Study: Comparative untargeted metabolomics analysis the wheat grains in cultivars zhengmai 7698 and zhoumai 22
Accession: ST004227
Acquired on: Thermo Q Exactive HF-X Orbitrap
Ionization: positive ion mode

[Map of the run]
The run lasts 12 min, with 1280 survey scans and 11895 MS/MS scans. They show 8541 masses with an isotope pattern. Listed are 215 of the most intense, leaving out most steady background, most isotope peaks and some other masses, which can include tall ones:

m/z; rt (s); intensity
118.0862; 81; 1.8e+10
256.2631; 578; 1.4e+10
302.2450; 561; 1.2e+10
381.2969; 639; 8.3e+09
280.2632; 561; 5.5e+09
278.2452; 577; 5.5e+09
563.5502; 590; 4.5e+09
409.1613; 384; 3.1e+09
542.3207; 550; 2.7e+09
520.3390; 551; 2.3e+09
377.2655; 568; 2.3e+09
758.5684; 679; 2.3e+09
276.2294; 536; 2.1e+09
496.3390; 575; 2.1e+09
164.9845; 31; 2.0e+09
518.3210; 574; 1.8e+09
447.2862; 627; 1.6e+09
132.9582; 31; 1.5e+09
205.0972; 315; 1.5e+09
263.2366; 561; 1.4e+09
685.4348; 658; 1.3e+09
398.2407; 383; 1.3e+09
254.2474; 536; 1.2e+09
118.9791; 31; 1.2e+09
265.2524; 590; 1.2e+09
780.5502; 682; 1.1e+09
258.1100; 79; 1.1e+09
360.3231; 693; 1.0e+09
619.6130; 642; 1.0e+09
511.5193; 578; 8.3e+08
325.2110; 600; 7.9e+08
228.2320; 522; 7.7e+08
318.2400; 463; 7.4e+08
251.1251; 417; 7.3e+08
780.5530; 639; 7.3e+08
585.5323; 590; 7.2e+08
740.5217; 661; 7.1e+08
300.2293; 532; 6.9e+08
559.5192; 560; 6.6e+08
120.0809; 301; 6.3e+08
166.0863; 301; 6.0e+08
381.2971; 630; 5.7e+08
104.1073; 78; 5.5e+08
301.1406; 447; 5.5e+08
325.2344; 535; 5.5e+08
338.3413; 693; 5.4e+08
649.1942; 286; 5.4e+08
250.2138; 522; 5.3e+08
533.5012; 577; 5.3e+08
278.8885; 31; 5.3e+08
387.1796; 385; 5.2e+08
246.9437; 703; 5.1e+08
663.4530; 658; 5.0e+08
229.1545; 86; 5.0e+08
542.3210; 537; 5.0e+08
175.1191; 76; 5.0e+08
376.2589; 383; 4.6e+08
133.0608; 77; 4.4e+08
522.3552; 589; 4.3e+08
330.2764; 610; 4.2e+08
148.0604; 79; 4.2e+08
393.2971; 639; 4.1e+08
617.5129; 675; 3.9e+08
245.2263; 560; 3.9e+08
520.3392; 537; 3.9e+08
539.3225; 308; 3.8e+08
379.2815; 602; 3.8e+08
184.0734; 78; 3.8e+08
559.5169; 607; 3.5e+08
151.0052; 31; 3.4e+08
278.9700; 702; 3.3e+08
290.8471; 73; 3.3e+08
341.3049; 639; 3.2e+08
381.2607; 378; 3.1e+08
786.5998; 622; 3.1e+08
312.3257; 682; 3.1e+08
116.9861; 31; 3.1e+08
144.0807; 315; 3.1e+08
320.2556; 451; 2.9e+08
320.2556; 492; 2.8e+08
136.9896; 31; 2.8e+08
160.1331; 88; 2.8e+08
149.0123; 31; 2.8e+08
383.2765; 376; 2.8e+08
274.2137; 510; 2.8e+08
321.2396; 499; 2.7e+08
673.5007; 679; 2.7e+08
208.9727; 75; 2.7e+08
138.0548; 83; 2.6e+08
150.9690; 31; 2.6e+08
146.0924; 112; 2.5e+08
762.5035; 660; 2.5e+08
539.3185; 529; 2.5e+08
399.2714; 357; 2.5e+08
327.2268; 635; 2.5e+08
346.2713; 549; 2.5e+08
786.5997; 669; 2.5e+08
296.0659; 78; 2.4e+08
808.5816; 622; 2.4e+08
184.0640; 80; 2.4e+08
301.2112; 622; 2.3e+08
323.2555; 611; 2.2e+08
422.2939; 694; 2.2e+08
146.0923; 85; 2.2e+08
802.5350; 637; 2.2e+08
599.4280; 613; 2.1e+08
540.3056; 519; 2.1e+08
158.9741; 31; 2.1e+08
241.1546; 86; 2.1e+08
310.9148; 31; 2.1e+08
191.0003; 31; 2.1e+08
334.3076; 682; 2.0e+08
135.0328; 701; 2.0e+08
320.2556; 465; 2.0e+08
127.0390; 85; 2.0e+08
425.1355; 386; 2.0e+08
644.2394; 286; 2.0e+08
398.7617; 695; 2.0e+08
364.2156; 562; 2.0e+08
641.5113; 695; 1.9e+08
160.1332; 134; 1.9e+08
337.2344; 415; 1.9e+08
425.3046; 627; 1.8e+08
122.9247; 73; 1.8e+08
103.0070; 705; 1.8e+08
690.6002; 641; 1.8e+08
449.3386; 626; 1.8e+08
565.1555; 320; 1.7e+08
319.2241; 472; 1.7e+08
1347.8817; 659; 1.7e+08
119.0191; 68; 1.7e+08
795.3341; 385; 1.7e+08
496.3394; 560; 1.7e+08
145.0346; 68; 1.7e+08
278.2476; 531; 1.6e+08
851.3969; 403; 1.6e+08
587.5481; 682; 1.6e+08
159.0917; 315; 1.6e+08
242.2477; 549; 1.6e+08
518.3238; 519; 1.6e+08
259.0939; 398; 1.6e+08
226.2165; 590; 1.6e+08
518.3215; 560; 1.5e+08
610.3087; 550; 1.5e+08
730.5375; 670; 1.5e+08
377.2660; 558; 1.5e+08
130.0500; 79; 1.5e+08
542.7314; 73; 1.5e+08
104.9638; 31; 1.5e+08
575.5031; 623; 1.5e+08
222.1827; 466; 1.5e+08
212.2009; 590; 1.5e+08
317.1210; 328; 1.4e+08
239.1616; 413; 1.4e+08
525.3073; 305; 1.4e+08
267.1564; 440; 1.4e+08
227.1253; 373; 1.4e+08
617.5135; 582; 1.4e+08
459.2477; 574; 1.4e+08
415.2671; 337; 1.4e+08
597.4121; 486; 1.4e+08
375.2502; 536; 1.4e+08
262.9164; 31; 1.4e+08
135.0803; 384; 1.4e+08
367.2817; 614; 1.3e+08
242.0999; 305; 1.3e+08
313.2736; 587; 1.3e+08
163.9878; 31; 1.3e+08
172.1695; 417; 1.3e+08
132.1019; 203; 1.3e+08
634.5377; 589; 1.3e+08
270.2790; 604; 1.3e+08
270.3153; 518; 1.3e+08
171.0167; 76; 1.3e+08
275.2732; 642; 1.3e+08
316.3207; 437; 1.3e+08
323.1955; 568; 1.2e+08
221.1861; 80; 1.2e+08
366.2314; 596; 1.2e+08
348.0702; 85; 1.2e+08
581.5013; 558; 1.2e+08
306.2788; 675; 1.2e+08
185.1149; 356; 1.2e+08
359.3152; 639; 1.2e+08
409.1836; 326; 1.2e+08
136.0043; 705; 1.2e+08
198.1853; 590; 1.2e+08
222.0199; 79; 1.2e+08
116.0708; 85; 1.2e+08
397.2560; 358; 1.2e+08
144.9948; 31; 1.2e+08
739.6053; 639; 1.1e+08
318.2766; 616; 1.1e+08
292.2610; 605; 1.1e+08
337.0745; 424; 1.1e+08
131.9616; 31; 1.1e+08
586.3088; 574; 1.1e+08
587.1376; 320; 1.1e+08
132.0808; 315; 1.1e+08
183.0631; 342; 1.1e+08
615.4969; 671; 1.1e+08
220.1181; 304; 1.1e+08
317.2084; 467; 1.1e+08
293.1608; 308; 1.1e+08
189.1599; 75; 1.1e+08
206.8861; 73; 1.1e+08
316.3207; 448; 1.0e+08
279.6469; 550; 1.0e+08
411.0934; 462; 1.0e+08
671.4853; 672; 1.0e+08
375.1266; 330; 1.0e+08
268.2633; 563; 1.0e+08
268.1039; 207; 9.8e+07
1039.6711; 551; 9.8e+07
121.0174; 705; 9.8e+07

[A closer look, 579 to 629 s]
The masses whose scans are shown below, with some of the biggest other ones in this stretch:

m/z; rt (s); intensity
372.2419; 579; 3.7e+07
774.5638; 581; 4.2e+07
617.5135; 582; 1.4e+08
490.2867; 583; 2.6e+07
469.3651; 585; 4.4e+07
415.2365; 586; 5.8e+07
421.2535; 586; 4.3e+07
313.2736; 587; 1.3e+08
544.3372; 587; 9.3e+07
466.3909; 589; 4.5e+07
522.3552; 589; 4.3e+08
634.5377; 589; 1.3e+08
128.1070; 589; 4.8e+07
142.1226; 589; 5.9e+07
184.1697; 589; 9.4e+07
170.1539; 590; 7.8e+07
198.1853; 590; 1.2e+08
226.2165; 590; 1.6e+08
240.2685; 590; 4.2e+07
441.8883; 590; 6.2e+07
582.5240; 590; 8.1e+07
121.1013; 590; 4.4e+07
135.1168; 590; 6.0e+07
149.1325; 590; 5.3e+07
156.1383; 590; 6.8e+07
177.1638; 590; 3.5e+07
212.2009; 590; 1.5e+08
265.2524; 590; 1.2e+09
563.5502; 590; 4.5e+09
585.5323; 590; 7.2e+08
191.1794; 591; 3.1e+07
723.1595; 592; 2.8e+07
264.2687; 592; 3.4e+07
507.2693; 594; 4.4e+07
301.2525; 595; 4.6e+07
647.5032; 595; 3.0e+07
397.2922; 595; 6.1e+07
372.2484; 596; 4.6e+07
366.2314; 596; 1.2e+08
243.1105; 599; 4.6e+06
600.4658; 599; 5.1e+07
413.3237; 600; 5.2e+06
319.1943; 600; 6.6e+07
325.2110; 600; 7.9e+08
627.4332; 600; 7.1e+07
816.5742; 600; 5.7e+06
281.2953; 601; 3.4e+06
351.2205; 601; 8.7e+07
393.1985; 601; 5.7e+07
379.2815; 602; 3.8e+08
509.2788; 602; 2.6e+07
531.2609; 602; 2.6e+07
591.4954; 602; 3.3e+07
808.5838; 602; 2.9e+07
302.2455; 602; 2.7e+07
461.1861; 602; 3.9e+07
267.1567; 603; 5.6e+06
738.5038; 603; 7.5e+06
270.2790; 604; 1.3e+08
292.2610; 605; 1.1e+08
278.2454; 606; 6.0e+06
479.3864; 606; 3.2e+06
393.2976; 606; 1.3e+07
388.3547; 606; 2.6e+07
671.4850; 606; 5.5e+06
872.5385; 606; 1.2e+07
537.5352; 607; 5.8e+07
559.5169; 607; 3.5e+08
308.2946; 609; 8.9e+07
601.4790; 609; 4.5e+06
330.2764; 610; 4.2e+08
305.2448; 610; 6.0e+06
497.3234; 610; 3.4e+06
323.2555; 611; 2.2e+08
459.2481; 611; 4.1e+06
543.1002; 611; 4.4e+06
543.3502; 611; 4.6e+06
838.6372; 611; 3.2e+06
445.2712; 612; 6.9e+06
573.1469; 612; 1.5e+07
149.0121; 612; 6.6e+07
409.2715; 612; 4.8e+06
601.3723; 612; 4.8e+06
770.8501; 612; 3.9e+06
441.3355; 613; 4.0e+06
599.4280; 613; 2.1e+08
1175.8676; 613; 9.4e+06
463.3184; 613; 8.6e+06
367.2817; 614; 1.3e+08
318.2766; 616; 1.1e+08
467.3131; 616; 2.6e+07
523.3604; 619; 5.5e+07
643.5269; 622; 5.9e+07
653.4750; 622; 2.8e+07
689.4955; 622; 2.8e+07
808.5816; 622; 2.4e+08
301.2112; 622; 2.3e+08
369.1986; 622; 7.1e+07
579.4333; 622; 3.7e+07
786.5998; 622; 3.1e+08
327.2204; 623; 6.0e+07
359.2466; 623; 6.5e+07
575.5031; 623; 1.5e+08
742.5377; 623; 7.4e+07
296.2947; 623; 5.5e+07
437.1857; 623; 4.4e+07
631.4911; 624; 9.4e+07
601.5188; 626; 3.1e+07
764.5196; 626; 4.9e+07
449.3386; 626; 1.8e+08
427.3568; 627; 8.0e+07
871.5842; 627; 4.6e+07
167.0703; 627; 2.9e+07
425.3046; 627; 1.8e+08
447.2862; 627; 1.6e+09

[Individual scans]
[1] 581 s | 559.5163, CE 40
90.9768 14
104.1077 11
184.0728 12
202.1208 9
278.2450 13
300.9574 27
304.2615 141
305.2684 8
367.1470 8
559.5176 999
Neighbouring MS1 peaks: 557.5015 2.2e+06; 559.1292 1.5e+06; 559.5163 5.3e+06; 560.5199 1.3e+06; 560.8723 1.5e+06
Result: Likely formula C34H68N2O2 ([M+Na]+, ion C34H68N2NaO2+).
Peak formulas, by exact mass: 104.1077 = C5H14NO+ | 278.2450 = C16H33NNaO+ | 304.2615 = C18H35NNaO+ | 559.5176 = precursor
Candidates for C34H68N2O2 [M+Na]+, with the chance of each: N-[1-(hexadecanoylamino)ethyl]hexadecanamide, CCCCCCCCCCCCCCCC(=O)NC(C)NC(=O)CCCCCCCCCCCCCCC (48%) | other (52%)

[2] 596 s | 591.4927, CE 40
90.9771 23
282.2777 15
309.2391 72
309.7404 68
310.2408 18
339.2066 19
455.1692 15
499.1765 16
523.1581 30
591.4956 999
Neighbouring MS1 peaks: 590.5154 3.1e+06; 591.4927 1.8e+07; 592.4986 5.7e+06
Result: No annotation.

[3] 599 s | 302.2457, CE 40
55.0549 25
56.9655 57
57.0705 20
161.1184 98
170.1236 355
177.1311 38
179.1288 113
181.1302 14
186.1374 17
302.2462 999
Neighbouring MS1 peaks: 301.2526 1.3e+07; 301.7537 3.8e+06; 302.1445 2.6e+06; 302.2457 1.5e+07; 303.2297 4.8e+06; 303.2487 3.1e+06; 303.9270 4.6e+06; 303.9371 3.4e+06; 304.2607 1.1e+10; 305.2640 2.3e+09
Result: Ion formula C18H33NNaO+; adduct and structure open. Another ion of the same compound would help confirm this.

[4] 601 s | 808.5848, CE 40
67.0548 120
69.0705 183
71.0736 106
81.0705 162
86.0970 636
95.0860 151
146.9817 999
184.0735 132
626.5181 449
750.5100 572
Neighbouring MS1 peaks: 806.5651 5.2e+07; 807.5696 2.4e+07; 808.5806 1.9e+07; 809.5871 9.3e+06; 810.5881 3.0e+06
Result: Likely formula C44H84NO8P ([M+Na]+, ion C44H84NNaO8P+). Likely class: Glycerophospholipids.
Peak formulas, by exact mass: 67.0548 = C5H7+ | 69.0705 = C5H9+ | 81.0705 = C6H9+ | 86.0970 = C5H12N+ | 95.0860 = C7H11+ | 146.9817 = C2H5NaO4P+ | 750.5100 = C40H74NNaO8P+ (loss of C4H10)

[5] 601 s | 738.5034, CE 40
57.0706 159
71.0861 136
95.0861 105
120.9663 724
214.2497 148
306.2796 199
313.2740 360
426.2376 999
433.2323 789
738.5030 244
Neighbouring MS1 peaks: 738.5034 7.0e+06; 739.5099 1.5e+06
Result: Likely formula C39H74NO8P ([M+Na]+, ion C39H74NNaO8P+). Likely class: Glycerophospholipids.
Peak formulas, by exact mass: 57.0706 = C4H9+ | 71.0861 = C5H11+ | 95.0861 = C7H11+ | 306.2796 = C20H36NO+ | 313.2740 = C19H37O3+ | 426.2376 = C20H38NNaO5P+ | 433.2323 = C19H39NaO7P+ | 738.5030 = precursor

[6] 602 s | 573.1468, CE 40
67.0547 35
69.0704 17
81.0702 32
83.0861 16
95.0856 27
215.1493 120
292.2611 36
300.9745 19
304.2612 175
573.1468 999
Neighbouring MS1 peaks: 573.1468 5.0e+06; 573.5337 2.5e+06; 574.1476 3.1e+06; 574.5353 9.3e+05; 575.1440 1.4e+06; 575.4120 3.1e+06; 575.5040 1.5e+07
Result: Fragments with one fitting formula: 95.0856 C7H11+, 83.0861 C6H11+, 81.0702 C6H9+, 69.0704 C5H9+, 67.0547 C5H7+.

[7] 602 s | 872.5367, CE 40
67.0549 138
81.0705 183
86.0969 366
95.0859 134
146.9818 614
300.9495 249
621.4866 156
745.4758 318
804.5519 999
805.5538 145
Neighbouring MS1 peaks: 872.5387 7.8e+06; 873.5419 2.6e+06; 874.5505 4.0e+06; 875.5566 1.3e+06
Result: Fragments with one fitting formula: 95.0859 C7H11+, 86.0969 C5H12N+, 81.0705 C6H9+, 67.0549 C5H7+. Commonly read as 86.0969 (leucine or isoleucine immonium), though other structures fit.

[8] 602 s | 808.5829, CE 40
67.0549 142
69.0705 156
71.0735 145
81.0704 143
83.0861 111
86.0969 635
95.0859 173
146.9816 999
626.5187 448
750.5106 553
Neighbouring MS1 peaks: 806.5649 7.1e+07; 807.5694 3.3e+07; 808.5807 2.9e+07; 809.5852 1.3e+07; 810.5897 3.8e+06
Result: Likely formula C44H84NO8P ([M+Na]+, ion C44H84NNaO8P+). Likely class: Glycerophospholipids.
Peak formulas, by exact mass: 67.0549 = C5H7+ | 69.0705 = C5H9+ | 81.0704 = C6H9+ | 83.0861 = C6H11+ | 86.0969 = C5H12N+ | 95.0859 = C7H11+ | 146.9816 = C2H5NaO4P+

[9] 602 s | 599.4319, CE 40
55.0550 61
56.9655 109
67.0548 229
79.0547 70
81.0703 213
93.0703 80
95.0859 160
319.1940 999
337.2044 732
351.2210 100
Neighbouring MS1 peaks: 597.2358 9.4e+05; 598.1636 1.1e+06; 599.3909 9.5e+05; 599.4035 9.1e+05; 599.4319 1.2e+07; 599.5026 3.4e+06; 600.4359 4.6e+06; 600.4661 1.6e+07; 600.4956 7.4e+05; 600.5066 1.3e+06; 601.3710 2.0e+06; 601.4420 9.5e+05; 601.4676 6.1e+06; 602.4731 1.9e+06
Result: Fragments with one fitting formula: 95.0859 C7H11+, 93.0703 C7H9+, 81.0703 C6H9+, 79.0547 C6H7+, 67.0548 C5H7+, 55.0550 C4H7+. Ranked ion formulas (unconfirmed): C38H55N4O2+ 0.09.

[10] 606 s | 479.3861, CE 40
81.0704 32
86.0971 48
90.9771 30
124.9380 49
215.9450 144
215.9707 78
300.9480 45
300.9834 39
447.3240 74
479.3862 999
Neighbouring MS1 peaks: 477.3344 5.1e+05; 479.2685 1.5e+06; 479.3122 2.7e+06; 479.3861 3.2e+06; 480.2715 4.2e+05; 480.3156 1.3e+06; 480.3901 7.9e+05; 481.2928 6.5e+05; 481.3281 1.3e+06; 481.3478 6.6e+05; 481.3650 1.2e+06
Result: Fragments with one fitting formula: 86.0971 C5H12N+, 81.0704 C6H9+. Commonly read as 86.0971 (leucine or isoleucine immonium), though other structures fit. The spectrum may be mixed.

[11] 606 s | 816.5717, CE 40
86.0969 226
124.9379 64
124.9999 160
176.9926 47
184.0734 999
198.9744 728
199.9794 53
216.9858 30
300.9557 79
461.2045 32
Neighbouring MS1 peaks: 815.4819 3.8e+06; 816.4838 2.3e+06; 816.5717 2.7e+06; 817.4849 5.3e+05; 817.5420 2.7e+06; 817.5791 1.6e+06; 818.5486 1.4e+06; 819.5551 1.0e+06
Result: Ion formula probably C44H83NO10P+. Likely class: Glycerophospholipids.
Peak formulas, by exact mass: 86.0969 = C5H12N+ | 124.9999 = C2H6O4P+ | 184.0734 = C5H15NO4P+

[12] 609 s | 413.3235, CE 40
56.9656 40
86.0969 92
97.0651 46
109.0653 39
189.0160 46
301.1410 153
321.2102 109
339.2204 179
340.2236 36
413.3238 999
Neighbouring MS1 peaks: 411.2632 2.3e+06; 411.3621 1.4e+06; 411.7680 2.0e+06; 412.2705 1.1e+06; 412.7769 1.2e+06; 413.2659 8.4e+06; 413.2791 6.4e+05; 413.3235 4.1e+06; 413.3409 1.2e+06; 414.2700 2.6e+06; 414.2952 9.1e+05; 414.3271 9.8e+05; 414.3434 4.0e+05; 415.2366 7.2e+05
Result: Fragments with one fitting formula: 109.0653 C7H9O+, 97.0651 C6H9O+, 86.0969 C5H12N+. Commonly read as 86.0969 (leucine or isoleucine immonium), though other structures fit. The spectrum may be mixed.

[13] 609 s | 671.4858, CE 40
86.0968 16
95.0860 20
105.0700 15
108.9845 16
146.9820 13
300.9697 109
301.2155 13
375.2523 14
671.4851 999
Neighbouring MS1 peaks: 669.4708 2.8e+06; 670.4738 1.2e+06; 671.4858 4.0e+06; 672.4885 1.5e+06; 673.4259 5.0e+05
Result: Fragments with one fitting formula: 105.0700 C8H9+, 95.0860 C7H11+, 86.0968 C5H12N+.

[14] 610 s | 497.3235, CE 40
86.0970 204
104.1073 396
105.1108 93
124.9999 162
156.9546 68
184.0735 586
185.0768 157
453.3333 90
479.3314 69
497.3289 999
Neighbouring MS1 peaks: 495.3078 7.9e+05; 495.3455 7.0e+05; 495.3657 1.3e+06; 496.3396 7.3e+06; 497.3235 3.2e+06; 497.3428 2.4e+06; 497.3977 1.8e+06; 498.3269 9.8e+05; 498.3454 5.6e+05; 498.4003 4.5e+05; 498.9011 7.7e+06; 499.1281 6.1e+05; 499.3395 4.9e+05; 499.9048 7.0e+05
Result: Fragments with one fitting formula: 104.1073 C5H14NO+, 86.0970 C5H12N+. Commonly read as 104.1073 (choline), though other structures fit. The spectrum may be mixed.

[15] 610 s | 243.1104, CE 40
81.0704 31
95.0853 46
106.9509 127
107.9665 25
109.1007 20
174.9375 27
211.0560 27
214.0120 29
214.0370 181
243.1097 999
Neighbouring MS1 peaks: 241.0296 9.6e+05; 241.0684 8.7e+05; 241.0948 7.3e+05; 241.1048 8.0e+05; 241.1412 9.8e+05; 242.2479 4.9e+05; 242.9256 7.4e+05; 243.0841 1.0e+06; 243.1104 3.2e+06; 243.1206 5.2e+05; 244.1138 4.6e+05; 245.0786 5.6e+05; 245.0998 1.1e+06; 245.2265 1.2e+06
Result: Fragments with one fitting formula: 109.1007 C8H13+, 95.0853 C7H11+, 81.0704 C6H9+.

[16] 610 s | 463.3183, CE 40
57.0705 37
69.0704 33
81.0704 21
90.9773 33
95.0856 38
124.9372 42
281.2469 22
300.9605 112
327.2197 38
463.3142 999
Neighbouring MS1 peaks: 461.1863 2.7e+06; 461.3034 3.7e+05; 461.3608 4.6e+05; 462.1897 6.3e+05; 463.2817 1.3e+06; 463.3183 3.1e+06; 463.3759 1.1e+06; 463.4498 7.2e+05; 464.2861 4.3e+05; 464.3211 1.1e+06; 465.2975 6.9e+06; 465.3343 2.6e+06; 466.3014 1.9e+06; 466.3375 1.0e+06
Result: Fragments with one fitting formula: 95.0856 C7H11+, 81.0704 C6H9+, 69.0704 C5H9+, 57.0705 C4H9+.

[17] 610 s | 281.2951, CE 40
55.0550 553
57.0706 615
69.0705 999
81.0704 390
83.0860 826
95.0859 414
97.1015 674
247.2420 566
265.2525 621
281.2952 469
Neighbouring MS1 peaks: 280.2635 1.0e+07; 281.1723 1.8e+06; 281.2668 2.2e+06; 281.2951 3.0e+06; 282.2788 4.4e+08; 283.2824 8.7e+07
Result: Fragments with one fitting formula: 97.1015 C7H13+, 95.0859 C7H11+, 83.0860 C6H11+, 81.0704 C6H9+, 69.0705 C5H9+, 57.0706 C4H9+, 55.0550 C4H7+. The spectrum may be mixed.

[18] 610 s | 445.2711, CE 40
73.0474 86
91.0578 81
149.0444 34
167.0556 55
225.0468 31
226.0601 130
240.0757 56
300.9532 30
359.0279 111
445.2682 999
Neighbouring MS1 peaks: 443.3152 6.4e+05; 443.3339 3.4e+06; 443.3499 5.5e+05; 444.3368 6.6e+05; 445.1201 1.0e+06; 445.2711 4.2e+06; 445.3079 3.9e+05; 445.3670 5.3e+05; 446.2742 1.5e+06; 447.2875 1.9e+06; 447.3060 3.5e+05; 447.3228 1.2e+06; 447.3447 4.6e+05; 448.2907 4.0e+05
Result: Unassigned.

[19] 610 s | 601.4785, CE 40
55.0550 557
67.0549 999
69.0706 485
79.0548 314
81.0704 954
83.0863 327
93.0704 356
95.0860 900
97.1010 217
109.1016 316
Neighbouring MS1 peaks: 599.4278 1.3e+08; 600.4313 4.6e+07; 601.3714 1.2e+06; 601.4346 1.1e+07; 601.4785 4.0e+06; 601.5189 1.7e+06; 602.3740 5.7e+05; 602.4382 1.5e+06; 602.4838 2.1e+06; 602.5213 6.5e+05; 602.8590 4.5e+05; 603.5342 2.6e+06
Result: Ion formula probably C36H66NaO5+. The spectrum may be mixed.
Peak formulas, by exact mass: 55.0550 = C4H7+ | 67.0549 = C5H7+ | 69.0706 = C5H9+ | 79.0548 = C6H7+ | 81.0704 = C6H9+ | 83.0863 = C6H11+ | 93.0704 = C7H9+ | 95.0860 = C7H11+ | 97.1010 = C7H13+ | 109.1016 = C8H13+

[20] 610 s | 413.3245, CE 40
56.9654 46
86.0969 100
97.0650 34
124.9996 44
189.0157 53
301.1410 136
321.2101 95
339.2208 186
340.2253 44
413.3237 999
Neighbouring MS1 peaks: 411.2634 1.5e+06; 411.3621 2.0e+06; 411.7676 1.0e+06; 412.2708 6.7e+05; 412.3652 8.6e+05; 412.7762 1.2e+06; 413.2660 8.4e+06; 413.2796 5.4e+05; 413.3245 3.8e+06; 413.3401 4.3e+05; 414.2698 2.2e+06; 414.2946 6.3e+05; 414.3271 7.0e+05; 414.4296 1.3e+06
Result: Fragments with one fitting formula: 97.0650 C6H9O+, 86.0969 C5H12N+. The spectrum may be mixed.

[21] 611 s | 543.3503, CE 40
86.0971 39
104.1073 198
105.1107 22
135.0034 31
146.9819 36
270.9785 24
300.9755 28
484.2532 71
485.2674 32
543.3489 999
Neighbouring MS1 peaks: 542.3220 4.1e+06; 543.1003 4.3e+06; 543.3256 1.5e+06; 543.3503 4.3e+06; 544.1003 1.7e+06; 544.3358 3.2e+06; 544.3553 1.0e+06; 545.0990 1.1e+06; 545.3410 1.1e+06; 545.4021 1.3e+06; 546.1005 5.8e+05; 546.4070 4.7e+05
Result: Fragments with one fitting formula: 104.1073 C5H14NO+, 86.0971 C5H12N+. Commonly read as 104.1073 (choline), 86.0971 (leucine or isoleucine immonium), though other structures fit. The spectrum may be mixed.

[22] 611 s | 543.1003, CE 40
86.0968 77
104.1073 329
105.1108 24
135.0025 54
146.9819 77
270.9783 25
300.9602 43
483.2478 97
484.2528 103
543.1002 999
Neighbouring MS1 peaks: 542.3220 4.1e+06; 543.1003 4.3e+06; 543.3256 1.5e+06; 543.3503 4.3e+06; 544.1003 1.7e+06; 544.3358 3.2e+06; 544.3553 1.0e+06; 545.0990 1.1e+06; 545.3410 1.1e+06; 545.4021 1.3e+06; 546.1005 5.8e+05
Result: Fragments with one fitting formula: 104.1073 C5H14NO+, 86.0968 C5H12N+. Commonly read as 104.1073 (choline), 86.0968 (leucine or isoleucine immonium), though other structures fit. The spectrum may be mixed.

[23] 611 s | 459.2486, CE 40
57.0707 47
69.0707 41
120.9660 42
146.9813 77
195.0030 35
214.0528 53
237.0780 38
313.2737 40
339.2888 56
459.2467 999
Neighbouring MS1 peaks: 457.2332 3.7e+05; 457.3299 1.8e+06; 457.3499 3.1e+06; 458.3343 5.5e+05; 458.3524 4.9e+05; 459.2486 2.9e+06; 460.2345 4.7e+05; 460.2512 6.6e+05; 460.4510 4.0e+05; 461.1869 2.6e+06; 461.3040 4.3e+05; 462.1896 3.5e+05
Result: Probably LPA 18:1, C21H41O7P, as [M+Na]+.
Peak formulas, by exact mass: 57.0707 = C4H9+ | 69.0707 = C5H9+ | 146.9813 = C2H5NaO4P+ | 195.0030 = C3H9NaO6P+ | 313.2737 = C19H37O3+ | 339.2888 = C19H40NaO3+ | 459.2467 = precursor

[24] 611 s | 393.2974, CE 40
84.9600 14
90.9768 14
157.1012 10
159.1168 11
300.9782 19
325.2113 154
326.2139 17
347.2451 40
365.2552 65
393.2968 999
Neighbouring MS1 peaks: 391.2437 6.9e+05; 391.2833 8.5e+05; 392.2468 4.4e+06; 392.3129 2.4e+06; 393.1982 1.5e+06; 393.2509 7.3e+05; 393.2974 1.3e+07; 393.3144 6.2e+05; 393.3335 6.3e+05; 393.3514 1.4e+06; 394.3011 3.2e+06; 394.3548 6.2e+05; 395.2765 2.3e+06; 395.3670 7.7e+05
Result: Ion formula C22H42NaO4+; adduct and structure open. A better scan would help confirm this.

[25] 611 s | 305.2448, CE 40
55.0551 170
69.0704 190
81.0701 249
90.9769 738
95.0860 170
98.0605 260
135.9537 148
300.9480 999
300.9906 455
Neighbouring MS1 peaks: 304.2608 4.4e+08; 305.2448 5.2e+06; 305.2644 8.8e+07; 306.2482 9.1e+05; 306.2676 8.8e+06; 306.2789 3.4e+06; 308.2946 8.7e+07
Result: Fragments with one fitting formula: 98.0605 C5H8NO+, 95.0860 C7H11+, 81.0701 C6H9+, 69.0704 C5H9+, 55.0551 C4H7+. The spectrum may be mixed.

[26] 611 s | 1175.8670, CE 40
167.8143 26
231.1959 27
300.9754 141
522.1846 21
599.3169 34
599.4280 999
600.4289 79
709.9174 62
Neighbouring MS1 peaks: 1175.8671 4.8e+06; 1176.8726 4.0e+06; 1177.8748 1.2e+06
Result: Ion formula probably C70H120NaO12+. Another ion of the same compound would help confirm this. Some main peaks are unassigned, so the spectrum may be mixed.

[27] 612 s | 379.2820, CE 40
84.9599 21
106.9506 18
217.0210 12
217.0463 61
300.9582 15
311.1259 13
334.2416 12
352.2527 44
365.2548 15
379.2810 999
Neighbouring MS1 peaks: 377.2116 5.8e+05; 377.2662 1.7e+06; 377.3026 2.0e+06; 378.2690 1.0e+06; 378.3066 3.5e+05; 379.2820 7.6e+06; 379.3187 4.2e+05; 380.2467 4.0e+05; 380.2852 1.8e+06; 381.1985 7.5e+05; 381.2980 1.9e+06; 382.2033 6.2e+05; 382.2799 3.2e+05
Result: Ion formula probably C21H40NaO4+. Another ion of the same compound would help confirm this.

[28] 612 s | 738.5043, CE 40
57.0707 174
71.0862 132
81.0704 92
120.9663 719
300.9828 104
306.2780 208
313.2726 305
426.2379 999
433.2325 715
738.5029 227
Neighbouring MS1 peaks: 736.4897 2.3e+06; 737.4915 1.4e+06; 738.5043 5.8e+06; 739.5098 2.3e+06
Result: Likely formula C39H74NO8P ([M+Na]+, ion C39H74NNaO8P+). Likely class: Glycerophospholipids.
Peak formulas, by exact mass: 57.0707 = C4H9+ | 71.0862 = C5H11+ | 81.0704 = C6H9+ | 306.2780 = C18H37NNaO+ | 426.2379 = C20H38NNaO5P+ | 433.2325 = C19H39NaO7P+ | 738.5029 = precursor

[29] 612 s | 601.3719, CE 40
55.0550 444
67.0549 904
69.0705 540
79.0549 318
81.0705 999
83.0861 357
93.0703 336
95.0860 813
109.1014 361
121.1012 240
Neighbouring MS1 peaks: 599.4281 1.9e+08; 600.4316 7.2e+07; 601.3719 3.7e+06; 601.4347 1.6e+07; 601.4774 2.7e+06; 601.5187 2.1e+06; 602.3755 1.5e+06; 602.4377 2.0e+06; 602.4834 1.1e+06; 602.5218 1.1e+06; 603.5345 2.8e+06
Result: Fragments with one fitting formula: 121.1012 C9H13+, 109.1014 C8H13+, 95.0860 C7H11+, 93.0703 C7H9+, 83.0861 C6H11+, 81.0705 C6H9+, 79.0549 C6H7+, 69.0705 C5H9+, 67.0549 C5H7+, 55.0550 C4H7+. The spectrum may be mixed.

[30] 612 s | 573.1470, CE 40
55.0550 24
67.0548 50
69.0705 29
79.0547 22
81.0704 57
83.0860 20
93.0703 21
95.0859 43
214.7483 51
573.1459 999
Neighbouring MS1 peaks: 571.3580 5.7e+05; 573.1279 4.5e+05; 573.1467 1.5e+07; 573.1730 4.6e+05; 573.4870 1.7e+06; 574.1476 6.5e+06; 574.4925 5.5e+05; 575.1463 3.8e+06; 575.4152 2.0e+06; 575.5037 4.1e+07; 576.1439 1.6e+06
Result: Fragments with one fitting formula: 95.0859 C7H11+, 93.0703 C7H9+, 83.0860 C6H11+, 81.0704 C6H9+, 79.0547 C6H7+, 69.0705 C5H9+, 67.0548 C5H7+, 55.0550 C4H7+.

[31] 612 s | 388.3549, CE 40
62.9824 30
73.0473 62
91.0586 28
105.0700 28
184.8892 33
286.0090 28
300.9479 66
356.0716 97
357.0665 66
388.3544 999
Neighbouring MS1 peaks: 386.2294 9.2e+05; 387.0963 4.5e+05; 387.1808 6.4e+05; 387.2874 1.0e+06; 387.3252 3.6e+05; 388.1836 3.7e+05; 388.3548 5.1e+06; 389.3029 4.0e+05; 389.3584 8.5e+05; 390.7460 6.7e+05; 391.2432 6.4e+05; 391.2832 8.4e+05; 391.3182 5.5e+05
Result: Fragments with one fitting formula: 105.0700 C8H9+.

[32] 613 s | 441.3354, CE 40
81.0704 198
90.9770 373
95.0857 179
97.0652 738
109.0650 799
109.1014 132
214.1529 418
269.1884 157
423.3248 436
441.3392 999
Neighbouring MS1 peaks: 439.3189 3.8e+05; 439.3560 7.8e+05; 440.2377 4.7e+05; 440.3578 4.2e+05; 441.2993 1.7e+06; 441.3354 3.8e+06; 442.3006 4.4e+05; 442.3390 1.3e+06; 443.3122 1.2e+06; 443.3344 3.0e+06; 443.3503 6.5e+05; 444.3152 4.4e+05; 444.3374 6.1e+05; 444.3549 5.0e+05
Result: Likely formula C29H44O3 ([M+H]+, ion C29H45O3+). Likely class: Steroids and steroid derivatives.
Peak formulas, by exact mass: 81.0704 = C6H9+ | 95.0857 = C7H11+ | 97.0652 = C6H9O+ | 109.0650 = C7H9O+ | 109.1014 = C8H13+ | 423.3248 = C29H43O2+ (loss of H2O) | 441.3392 = precursor

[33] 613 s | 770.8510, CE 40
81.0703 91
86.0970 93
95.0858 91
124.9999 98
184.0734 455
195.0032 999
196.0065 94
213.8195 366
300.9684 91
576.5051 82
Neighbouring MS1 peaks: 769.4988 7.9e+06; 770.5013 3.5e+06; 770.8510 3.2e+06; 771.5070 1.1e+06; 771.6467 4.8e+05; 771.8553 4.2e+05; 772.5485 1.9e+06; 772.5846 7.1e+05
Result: Fragments with one fitting formula: 95.0858 C7H11+, 86.0970 C5H12N+, 81.0703 C6H9+. The spectrum may be mixed.

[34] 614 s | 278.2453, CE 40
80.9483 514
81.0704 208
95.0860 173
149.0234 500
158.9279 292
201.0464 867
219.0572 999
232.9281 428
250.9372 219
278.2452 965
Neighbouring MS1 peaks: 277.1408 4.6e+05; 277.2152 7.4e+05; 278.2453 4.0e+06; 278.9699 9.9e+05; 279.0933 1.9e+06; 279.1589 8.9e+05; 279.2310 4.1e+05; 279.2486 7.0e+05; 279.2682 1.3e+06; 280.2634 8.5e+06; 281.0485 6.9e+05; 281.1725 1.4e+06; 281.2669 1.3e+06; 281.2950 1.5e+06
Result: Ion formula C16H33NNaO+; adduct and structure open. Another ion of the same compound would help confirm this. Some main peaks are unassigned, so the spectrum may be mixed.

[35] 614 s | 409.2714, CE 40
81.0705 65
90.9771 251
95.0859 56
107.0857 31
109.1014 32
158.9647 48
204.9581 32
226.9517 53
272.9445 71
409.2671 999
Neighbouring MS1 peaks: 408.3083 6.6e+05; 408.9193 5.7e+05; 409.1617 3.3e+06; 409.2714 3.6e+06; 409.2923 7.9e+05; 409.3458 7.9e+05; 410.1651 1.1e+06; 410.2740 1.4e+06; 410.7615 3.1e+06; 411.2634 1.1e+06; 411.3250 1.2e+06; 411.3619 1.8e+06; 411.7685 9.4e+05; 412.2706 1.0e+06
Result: Fragments with one fitting formula: 109.1014 C8H13+, 107.0857 C8H11+, 95.0859 C7H11+, 81.0705 C6H9+. The spectrum may be mixed.

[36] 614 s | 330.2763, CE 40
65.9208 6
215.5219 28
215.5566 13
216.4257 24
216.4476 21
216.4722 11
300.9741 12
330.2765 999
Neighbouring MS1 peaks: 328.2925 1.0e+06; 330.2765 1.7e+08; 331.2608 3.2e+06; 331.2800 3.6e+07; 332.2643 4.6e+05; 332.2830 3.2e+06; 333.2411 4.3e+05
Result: Ion formula C20H37NNaO+; adduct and structure open. Another ion of the same compound would help confirm this.

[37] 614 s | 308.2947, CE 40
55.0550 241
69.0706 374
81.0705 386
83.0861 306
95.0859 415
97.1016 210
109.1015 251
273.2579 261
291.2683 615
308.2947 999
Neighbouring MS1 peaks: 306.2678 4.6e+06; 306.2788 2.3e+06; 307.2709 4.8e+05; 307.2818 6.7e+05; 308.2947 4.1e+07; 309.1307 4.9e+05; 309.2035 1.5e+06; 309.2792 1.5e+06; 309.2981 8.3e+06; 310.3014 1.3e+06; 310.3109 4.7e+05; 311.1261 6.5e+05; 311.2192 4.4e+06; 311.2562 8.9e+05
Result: Likely formula C20H37NO ([M+H]+, ion C20H38NO+).
Peak formulas, by exact mass: 55.0550 = C4H7+ | 69.0706 = C5H9+ | 81.0705 = C6H9+ | 83.0861 = C6H11+ | 95.0859 = C7H11+ | 97.1016 = C7H13+ | 109.1015 = C8H13+ | 273.2579 = C20H33+ (loss of H2O + NH3) | 291.2683 = C20H35O+ (loss of NH3) | 308.2947 = precursor

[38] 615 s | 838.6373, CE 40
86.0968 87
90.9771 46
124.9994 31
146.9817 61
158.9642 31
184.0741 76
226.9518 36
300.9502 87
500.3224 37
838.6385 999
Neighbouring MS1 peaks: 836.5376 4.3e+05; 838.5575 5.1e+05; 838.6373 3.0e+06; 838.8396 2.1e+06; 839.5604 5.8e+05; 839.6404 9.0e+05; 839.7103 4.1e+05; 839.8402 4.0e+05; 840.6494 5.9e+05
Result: Fragments with one fitting formula: 86.0968 C5H12N+.

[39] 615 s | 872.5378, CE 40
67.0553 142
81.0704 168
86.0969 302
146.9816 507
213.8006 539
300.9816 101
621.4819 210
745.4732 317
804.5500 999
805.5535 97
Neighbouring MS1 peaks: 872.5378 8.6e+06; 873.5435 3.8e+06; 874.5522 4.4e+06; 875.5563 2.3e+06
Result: Fragments with one fitting formula: 86.0969 C5H12N+, 81.0704 C6H9+. Commonly read as 86.0969 (leucine or isoleucine immonium), though other structures fit.

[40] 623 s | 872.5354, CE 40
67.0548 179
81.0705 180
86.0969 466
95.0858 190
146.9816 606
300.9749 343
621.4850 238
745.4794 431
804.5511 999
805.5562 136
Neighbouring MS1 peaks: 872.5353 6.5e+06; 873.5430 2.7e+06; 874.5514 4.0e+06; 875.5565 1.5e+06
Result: Fragments with one fitting formula: 95.0858 C7H11+, 86.0969 C5H12N+, 81.0705 C6H9+, 67.0548 C5H7+. Commonly read as 86.0969 (leucine or isoleucine immonium), though other structures fit.

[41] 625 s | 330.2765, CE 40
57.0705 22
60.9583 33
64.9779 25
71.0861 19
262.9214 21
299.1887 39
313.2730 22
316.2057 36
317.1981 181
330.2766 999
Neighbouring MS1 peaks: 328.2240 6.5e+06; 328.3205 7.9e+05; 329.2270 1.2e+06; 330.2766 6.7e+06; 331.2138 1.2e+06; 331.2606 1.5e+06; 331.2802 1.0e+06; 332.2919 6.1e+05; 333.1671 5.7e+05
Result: Appears at about the same time as scan 37, and the two masses fit one molecule, C20H37NO, as [M+H]+ there and [M+Na]+ here. The ion is then C20H37NNaO+.

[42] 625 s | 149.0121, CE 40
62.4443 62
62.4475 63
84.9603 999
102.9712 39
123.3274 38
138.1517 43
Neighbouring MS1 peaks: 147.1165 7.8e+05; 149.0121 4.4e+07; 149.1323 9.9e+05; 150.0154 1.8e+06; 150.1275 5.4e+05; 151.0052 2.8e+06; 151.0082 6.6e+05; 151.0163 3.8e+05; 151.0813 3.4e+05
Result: Reads as calcium adduct ion (CaC3H9O4+). A better scan would help confirm this.

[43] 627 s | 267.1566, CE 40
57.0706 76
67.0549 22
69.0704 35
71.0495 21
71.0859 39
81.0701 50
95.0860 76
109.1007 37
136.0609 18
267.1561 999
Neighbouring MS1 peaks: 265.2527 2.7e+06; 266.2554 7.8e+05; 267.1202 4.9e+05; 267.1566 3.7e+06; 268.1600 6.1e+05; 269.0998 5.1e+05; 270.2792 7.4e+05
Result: Fragments with one fitting formula: 109.1007 C8H13+, 95.0860 C7H11+, 81.0701 C6H9+, 71.0859 C5H11+, 71.0495 C4H7O+, 69.0704 C5H9+, 67.0549 C5H7+, 57.0706 C4H9+. Ranked ion formulas (unconfirmed): C13H24NaO4+ 0.14.

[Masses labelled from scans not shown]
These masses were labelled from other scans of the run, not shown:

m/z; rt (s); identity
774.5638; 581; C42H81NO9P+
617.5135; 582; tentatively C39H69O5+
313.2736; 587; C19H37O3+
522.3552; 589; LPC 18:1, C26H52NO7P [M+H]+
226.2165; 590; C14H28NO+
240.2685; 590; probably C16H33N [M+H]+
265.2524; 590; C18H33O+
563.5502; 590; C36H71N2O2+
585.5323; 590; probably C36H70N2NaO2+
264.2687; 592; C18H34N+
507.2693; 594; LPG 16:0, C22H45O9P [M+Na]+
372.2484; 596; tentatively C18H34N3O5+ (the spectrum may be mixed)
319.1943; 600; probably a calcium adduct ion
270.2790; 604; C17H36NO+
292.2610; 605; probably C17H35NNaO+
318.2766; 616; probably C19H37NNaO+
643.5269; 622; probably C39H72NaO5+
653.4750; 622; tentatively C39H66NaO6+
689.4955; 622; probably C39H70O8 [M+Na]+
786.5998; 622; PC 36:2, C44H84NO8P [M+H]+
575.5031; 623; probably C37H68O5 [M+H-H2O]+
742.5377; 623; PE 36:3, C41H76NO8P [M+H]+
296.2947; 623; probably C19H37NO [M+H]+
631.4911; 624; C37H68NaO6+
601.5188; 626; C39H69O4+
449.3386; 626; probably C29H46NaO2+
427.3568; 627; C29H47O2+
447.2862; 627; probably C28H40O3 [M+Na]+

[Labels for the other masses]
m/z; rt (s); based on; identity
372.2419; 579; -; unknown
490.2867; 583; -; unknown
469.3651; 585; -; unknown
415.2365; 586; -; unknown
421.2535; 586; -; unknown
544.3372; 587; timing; probably [M+Na]+ of the molecule that gives 522.3552 (LPC 18:1)
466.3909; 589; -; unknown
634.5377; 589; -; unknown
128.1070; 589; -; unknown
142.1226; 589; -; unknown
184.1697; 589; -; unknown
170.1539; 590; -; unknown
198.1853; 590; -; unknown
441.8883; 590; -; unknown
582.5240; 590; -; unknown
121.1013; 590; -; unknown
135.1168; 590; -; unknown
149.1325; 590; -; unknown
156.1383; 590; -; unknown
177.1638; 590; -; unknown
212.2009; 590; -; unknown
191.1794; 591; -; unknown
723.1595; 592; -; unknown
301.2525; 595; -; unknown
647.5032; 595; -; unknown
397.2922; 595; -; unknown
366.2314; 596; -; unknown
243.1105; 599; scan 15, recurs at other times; unknown (perhaps background, or a peak's tail)
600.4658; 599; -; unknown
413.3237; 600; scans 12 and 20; unknown
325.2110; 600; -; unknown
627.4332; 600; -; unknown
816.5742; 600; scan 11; tentatively C44H83NO10P+
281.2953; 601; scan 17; unknown
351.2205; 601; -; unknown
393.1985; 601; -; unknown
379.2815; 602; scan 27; tentatively C21H40NaO4+
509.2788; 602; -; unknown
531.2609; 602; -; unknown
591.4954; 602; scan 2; unknown
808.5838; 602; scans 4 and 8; probably C44H84NO8P [M+Na]+
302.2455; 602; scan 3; probably C18H33NNaO+
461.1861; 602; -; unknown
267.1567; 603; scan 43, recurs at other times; unknown (perhaps background, or a peak's tail)
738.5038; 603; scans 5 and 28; probably C39H74NO8P [M+Na]+
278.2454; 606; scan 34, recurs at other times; probably C16H33NNaO+ (the spectrum may be mixed) (perhaps background, or a peak's tail)
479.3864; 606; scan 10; unknown
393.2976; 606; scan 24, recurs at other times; probably C22H42NaO4+ (perhaps background, or a peak's tail)
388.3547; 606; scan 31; unknown
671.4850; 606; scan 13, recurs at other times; unknown (perhaps background, or a peak's tail)
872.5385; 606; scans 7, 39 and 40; unknown
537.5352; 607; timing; probably [M+H]+ of the molecule that gives 559.5169 (C34H68N2O2)
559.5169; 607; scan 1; probably C34H68N2O2 [M+Na]+
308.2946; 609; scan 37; probably C20H37NO [M+H]+
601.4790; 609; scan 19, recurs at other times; tentatively C36H66NaO5+ (the spectrum may be mixed) (perhaps background, or a peak's tail)
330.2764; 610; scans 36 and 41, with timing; probably [M+Na]+ of the molecule that gives 308.2946 (C20H37NO)
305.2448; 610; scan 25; unknown
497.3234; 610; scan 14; unknown
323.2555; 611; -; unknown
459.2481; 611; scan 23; likely LPA 18:1, C21H41O7P [M+Na]+
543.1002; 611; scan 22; unknown
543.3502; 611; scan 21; unknown
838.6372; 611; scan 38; unknown
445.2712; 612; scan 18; unknown
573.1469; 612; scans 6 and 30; unknown
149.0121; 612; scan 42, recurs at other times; probably a calcium adduct ion (perhaps background, or a peak's tail)
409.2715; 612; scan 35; unknown
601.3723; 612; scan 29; unknown
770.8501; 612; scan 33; unknown
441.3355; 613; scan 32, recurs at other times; probably C29H44O3 [M+H]+ (perhaps background, or a peak's tail)
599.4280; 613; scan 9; unknown
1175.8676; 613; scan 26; tentatively C70H120NaO12+ (the spectrum may be mixed)
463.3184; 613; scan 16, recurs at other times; unknown (perhaps background, or a peak's tail)
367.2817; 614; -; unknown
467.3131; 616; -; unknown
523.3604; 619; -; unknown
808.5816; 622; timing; probably [M+Na]+ of the molecule that gives 786.5998 (PC 36:2)
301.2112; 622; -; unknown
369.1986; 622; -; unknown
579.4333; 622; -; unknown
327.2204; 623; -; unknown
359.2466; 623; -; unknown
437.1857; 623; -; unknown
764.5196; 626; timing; probably [M+Na]+ of the molecule that gives 742.5377 (PE 36:3)
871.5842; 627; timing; probably [2M+Na]+ of the molecule that gives 447.2862 (C28H40O3)
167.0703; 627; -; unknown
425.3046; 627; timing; probably [M+H]+ of the molecule that gives 447.2862 (C28H40O3)

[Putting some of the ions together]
- At 589 s, 2 masses probably come from one molecule, LPC 18:1 (C26H52NO7P): 522.3552 [M+H]+ and 544.3372 [M+Na]+.
- At 607 s, 2 masses probably come from one molecule, C34H68N2O2: 559.5169 [M+Na]+ and 537.5352 [M+H]+.
- At 609 s, 2 masses probably come from one molecule, C20H37NO: 308.2946 [M+H]+ and 330.2764 [M+Na]+.
- At 622 s, 2 masses probably come from one molecule, PC 36:2 (C44H84NO8P): 786.5998 [M+H]+ and 808.5816 [M+Na]+.
- At 623 s, 2 masses probably come from one molecule, PE 36:3 (C41H76NO8P): 742.5377 [M+H]+ and 764.5196 [M+Na]+.
- At 627 s, 3 masses probably come from one molecule, C28H40O3: 447.2862 [M+Na]+, 425.3046 [M+H]+ and 871.5842 [2M+Na]+.